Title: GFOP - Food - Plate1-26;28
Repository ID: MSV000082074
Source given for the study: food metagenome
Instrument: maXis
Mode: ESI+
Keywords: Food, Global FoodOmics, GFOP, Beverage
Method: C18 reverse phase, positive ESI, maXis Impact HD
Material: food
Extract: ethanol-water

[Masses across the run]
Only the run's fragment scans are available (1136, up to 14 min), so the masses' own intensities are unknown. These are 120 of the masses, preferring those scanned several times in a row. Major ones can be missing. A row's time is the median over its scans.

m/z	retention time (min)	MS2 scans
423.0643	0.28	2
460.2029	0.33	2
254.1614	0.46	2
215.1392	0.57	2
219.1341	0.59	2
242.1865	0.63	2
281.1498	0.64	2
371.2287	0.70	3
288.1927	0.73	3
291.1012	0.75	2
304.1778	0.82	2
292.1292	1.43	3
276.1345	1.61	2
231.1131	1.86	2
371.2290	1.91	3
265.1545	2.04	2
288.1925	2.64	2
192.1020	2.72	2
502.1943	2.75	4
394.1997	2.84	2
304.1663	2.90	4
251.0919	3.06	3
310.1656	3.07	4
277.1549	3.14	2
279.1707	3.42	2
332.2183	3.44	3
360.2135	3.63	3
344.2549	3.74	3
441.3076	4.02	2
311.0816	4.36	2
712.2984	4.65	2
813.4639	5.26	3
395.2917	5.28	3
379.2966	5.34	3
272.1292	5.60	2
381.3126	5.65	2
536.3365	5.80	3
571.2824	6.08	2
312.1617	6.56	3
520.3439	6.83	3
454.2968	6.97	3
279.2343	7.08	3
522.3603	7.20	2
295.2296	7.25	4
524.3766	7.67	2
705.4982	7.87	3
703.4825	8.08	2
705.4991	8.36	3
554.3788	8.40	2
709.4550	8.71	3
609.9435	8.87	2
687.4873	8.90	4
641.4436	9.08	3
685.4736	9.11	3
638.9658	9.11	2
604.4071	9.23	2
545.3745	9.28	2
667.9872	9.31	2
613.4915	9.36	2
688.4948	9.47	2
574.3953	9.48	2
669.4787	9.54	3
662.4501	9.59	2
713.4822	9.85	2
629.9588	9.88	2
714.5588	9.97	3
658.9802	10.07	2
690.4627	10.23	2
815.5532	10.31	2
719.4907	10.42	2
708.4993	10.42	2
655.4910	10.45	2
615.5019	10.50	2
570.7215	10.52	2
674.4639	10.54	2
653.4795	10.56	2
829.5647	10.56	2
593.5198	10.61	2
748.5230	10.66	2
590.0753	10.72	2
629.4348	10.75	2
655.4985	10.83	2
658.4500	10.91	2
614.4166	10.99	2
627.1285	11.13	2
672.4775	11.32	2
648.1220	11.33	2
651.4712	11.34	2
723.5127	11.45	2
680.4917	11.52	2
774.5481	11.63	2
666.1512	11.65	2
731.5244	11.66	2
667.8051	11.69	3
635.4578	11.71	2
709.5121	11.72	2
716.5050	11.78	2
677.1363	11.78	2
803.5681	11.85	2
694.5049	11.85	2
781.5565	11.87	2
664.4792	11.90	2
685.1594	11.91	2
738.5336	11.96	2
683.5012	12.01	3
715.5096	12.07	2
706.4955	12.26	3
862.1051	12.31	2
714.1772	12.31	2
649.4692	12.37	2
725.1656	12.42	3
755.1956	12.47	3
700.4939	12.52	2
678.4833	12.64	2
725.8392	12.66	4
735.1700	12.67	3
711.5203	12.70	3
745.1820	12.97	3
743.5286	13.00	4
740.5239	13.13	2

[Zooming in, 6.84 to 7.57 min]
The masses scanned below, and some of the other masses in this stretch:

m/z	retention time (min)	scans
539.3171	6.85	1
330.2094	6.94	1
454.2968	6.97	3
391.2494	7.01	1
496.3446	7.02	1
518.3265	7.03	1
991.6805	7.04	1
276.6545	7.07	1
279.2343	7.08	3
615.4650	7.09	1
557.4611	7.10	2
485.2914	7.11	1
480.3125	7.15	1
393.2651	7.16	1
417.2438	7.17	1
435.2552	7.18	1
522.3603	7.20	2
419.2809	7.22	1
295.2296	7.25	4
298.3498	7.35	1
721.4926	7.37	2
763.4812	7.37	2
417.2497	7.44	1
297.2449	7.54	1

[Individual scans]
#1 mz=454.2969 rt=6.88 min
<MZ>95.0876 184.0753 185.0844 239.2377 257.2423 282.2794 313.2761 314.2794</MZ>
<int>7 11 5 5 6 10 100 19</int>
Ion formula C21H45NO7P+; adduct and structure open. Confidence 1.00. Class: Glycerophospholipids.
Peaks:
  313.2761 C19H37O3+
  282.2794 C18H36NO+
  239.2377 C16H31O+
  184.0753 C12H10NO+

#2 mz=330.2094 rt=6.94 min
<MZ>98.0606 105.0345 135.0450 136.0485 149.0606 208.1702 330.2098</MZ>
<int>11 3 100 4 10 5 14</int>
[M+H]+ of C20H27NO3; best candidate, uncertain: Piperamide-C9:1, O=C(CCCCCCC=Cc1ccc2c(c1)OCO2)N1CCCC1. Confidence 0.64. Class: Benzodioxoles.
Ranked candidates for C20H27NO3 [M+H]+:
  Piperamide-C9:1, O=C(CCCCCCC=Cc1ccc2c(c1)OCO2)N1CCCC1 0.64
  none of these 0.36
Peaks:
  330.2098 C20H28NO3+ (precursor)
  208.1702 C13H22NO+
  149.0606 C9H9O2+
  135.0450 C8H7O2+
  98.0606 C5H8NO+

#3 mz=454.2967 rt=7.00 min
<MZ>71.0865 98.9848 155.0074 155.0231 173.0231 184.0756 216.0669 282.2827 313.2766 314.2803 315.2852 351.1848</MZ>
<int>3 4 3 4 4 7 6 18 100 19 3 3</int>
Ion formula C21H45NO7P+; adduct and structure open. Confidence 1.00. Class: Glycerophospholipids.
Peaks:
  313.2766 C19H37O3+
  184.0756 C12H10NO+

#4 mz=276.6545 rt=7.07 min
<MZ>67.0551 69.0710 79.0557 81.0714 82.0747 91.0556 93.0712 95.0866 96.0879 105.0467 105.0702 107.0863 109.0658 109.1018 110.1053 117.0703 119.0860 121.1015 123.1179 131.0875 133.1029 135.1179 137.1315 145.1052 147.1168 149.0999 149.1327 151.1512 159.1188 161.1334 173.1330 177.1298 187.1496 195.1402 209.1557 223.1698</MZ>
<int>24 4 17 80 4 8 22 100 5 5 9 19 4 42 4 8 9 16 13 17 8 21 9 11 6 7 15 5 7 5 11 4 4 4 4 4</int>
Low-mass fragments fit 67.0551 C5H7+.

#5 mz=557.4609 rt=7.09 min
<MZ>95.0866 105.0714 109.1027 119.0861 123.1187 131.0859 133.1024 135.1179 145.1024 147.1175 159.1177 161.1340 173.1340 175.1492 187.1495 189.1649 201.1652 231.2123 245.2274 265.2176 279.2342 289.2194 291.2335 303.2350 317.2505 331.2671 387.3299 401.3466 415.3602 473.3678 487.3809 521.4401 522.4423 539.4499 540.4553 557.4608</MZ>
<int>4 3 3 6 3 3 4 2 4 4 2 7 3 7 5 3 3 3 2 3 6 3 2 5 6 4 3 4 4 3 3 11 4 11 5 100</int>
Tentative composition C36H61O4+. Confidence 0.89.
Peaks:
  557.4608 C36H61O4+ (precursor)
  539.4499 C36H59O3+
  521.4401 C36H57O2+
  487.3809 C31H51O4+
  415.3602 C28H47O2+
  317.2505 C21H33O2+
  303.2350 C20H31O2+
  291.2335 C19H31O2+
  279.2342 C18H31O2+
  265.2176 C17H29O2+
  245.2274 C18H29+
  231.2123 C17H27+
  201.1652 C15H21+
  189.1649 C14H21+
  187.1495 C14H19+
  175.1492 C13H19+
  173.1340 C13H17+
  161.1340 C12H17+
  159.1177 C12H15+
  147.1175 C11H15+
  145.1024 C11H13+
  135.1179 C10H15+
  133.1024 C10H13+
  131.0859 C10H11+
  119.0861 C9H11+
  109.1027 C8H13+
  105.0714 C8H9+
  95.0866 C7H11+

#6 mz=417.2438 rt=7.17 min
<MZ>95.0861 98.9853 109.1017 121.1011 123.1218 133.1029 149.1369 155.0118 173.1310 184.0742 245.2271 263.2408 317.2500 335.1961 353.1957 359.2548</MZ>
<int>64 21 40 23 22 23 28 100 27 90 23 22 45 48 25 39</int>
Low-mass fragments fit 121.1011 C9H13+, 109.1017 C8H13+, 95.0861 C7H11+.

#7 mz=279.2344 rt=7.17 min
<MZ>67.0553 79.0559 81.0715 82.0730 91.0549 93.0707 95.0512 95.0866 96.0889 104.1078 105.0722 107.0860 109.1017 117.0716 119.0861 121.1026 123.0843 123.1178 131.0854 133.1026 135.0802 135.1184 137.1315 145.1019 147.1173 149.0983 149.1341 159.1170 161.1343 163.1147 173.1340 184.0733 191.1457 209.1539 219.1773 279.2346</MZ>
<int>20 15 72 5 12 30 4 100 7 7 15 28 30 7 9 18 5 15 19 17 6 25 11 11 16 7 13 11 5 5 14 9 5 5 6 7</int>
Likely the lipid FA 18:3 (C18H30O2, [M+H]+). Confidence 0.81.
Peaks:
  279.2346 C18H31O2+ (precursor)
  209.1539 C13H21O2+
  149.1341 C11H17+
  147.1173 C11H15+
  145.1019 C11H13+
  137.1315 C10H17+
  135.1184 C10H15+
  135.0802 C9H11O+
  133.1026 C10H13+
  131.0854 C10H11+
  123.1178 C9H15+
  121.1026 C9H13+
  119.0861 C9H11+
  109.1017 C8H13+
  107.0860 C8H11+
  95.0866 C7H11+
  93.0707 C7H9+
  91.0549 C7H7+
  67.0553 C5H7+

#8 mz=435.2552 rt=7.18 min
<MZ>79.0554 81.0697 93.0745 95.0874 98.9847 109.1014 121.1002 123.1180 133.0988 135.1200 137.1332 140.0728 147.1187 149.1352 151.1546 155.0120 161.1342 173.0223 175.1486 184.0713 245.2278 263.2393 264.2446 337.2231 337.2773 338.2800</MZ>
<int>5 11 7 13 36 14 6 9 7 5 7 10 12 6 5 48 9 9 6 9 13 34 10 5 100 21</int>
Tentative composition C21H40O7P+. A better scan would help confirm this.

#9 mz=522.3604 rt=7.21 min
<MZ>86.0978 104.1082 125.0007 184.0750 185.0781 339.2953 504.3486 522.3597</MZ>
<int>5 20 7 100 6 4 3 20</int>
Ion formula C26H53NO7P+; adduct and structure open. Confidence 1.00. Class: Glycerophospholipids.
Peaks:
  522.3597 C26H53NO7P+ (precursor)
  125.0007 C2H6O4P+
  104.1082 C5H14NO+
  86.0978 C5H12N+

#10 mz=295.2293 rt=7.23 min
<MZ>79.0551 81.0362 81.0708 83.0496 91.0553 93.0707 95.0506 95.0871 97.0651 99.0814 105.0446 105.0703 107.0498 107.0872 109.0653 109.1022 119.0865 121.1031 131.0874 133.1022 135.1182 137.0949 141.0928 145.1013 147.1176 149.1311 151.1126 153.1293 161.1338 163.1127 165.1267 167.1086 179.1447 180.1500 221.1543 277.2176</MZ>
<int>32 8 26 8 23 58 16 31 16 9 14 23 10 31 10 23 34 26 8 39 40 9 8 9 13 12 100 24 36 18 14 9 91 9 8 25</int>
Likely formula C18H30O3 ([M+H]+, ion C18H31O3+). Confidence 0.82.
Peaks:
  277.2176 C18H29O2+
  221.1543 C14H21O2+
  179.1447 C12H19O+
  165.1267 C11H17O+
  163.1127 C11H15O+
  161.1338 C12H17+
  151.1126 C10H15O+
  147.1176 C11H15+
  145.1013 C11H13+
  135.1182 C10H15+
  133.1022 C10H13+
  119.0865 C9H11+
  109.1022 C8H13+
  109.0653 C7H9O+
  107.0498 C7H7O+
  105.0703 C8H9+
  99.0814 C6H11O+
  97.0651 C6H9O+
  95.0506 C6H7O+
  93.0707 C7H9+
  91.0553 C7H7+
  83.0496 C5H7O+
  81.0708 C6H9+
  79.0551 C6H7+

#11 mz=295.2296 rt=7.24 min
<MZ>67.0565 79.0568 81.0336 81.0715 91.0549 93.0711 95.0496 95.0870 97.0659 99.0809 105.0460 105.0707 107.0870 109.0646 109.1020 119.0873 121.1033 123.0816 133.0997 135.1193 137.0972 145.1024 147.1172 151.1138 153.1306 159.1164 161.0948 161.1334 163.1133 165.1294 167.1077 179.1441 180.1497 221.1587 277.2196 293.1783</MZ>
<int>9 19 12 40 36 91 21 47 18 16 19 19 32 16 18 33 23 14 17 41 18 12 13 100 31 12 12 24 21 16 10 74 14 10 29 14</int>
Ion formula C18H31O3+; adduct and structure open. Confidence 1.00.
Peaks:
  179.1441 C12H19O+
  167.1077 C10H15O2+
  163.1133 C11H15O+
  161.1334 C12H17+
  159.1164 C12H15+
  147.1172 C11H15+
  145.1024 C11H13+
  137.0972 C9H13O+
  123.0816 C8H11O+
  109.1020 C8H13+
  109.0646 C7H9O+
  107.0870 C8H11+
  105.0707 C8H9+
  99.0809 C6H11O+
  97.0659 C6H9O+
  95.0870 C7H11+
  95.0496 C6H7O+
  93.0711 C7H9+
  91.0549 C7H7+
  81.0336 C5H5O+

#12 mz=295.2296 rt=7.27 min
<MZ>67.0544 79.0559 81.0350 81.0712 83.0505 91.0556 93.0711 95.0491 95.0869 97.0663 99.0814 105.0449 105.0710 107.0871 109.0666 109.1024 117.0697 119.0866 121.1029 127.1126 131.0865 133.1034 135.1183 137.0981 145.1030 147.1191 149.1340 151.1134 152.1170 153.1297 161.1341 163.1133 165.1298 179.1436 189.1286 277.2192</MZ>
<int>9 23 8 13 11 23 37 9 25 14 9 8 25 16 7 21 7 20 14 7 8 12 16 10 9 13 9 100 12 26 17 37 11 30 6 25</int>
Likely formula C18H30O3 ([M+H]+, ion C18H31O3+). Confidence 0.82.
Peaks:
  179.1436 C12H19O+
  163.1133 C11H15O+
  161.1341 C12H17+
  151.1134 C10H15O+
  149.1340 C11H17+
  135.1183 C10H15+
  131.0865 C10H11+
  127.1126 C8H15O+
  119.0866 C9H11+
  117.0697 C9H9+
  109.1024 C8H13+
  107.0871 C8H11+
  105.0710 C8H9+
  99.0814 C6H11O+
  95.0869 C7H11+
  95.0491 C6H7O+
  93.0711 C7H9+
  91.0556 C7H7+
  83.0505 C5H7O+
  81.0712 C6H9+
  67.0544 C5H7+

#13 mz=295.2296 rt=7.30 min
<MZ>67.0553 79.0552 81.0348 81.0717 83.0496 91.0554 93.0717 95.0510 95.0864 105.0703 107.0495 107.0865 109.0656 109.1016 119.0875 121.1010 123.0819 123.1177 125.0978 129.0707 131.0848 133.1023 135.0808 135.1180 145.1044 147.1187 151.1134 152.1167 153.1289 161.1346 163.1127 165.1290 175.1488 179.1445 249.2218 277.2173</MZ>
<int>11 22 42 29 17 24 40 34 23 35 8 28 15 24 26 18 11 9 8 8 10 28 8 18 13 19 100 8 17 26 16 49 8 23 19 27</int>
Likely the lipid FA 18:3;O (C18H30O3, [M+H]+). Confidence 0.70.
Peaks:
  277.2173 C18H29O2+
  249.2218 C17H29O+
  179.1445 C12H19O+
  175.1488 C13H19+
  165.1290 C11H17O+
  163.1127 C11H15O+
  153.1289 C10H17O+
  151.1134 C10H15O+
  135.1180 C10H15+
  135.0808 C9H11O+
  133.1023 C10H13+
  131.0848 C10H11+
  129.0707 C10H9+
  123.1177 C9H15+
  123.0819 C8H11O+
  121.1010 C9H13+
  109.1016 C8H13+
  109.0656 C7H9O+
  107.0865 C8H11+
  107.0495 C7H7O+
  105.0703 C8H9+
  95.0864 C7H11+
  91.0554 C7H7+
  83.0496 C5H7O+
  81.0348 C5H5O+
  79.0552 C6H7+
  67.0553 C5H7+

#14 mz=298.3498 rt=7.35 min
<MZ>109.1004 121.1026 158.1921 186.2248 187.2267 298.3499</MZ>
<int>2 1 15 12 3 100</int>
Tentative composition C20H44N+. A better scan would help confirm this.

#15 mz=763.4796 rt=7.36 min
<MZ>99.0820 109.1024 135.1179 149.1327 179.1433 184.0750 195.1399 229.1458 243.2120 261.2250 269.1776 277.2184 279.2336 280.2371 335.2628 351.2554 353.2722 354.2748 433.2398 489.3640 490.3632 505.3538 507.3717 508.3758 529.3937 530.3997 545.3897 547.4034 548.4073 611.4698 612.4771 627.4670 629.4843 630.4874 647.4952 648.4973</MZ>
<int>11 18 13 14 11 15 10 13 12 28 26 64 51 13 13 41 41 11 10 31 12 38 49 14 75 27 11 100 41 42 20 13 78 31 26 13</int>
Low-mass fragments fit 149.1327 C11H17+, 135.1179 C10H15+, 109.1024 C8H13+.

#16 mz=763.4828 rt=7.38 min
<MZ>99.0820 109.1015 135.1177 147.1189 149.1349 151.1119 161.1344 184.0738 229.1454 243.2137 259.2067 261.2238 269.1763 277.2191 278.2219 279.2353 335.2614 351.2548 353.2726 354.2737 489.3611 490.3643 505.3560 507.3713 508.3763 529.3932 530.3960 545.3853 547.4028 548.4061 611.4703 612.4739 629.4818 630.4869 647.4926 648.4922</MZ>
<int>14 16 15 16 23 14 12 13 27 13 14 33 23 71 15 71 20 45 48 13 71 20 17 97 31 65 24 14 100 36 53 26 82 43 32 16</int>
Low-mass fragments fit 135.1177 C10H15+, 109.1015 C8H13+, 99.0820 C6H11O+.

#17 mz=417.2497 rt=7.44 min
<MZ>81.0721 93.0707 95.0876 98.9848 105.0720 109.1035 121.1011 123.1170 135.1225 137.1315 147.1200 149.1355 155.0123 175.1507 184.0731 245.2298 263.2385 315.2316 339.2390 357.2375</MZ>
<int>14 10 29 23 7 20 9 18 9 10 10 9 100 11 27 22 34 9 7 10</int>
Low-mass fragments fit 123.1170 C9H15+, 121.1011 C9H13+, 93.0707 C7H9+.

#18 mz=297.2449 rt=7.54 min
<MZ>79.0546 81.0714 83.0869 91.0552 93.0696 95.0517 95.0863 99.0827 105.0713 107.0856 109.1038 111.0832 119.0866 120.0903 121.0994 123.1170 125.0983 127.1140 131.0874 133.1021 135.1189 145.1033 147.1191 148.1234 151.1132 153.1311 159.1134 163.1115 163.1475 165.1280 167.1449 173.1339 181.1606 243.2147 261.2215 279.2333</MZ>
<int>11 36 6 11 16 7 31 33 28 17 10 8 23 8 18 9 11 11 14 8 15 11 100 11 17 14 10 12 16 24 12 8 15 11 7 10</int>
Ion formula C18H33O3+; adduct and structure open. Some main peaks are unassigned, so the spectrum may be mixed.

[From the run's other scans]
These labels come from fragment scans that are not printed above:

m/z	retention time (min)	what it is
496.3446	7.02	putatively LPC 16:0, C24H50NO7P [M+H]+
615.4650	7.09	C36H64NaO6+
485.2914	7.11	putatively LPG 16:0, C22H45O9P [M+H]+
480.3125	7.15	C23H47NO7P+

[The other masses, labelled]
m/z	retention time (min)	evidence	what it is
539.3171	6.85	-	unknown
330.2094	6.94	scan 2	tentatively Piperamide-C9:1, C20H27NO3 [M+H]+
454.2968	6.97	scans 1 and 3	C21H45NO7P+
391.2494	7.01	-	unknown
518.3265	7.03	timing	probably [M+Na]+ of the molecule that gives 496.3446 (putatively LPC 16:0)
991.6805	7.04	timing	probably [2M+H]+ of the molecule that gives 496.3446 (putatively LPC 16:0)
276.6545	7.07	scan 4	unknown
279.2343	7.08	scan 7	likely FA 18:3, C18H30O2 [M+H]+
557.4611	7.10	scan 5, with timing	probably [2M+H]+ of the molecule that gives 279.2343 (likely FA 18:3)
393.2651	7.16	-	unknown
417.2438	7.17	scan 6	unknown
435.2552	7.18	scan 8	tentatively C21H40O7P+
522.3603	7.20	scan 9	C26H53NO7P+
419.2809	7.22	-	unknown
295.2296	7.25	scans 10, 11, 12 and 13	likely FA 18:3;O, C18H30O3 [M+H]+
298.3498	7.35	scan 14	tentatively C20H44N+
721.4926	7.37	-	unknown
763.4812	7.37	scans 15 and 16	unknown
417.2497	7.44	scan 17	unknown
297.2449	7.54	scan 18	probably C18H33O3+ (the spectrum may be mixed)

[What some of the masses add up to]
- At 7.02 min, 3 masses probably come from one molecule, putatively LPC 16:0 (C24H50NO7P): 496.3446 [M+H]+, 518.3265 [M+Na]+ and 991.6805 [2M+H]+.
- At 7.08 min, 2 masses probably come from one molecule, likely FA 18:3 (C18H30O2): 279.2343 [M+H]+ and 557.4611 [2M+H]+.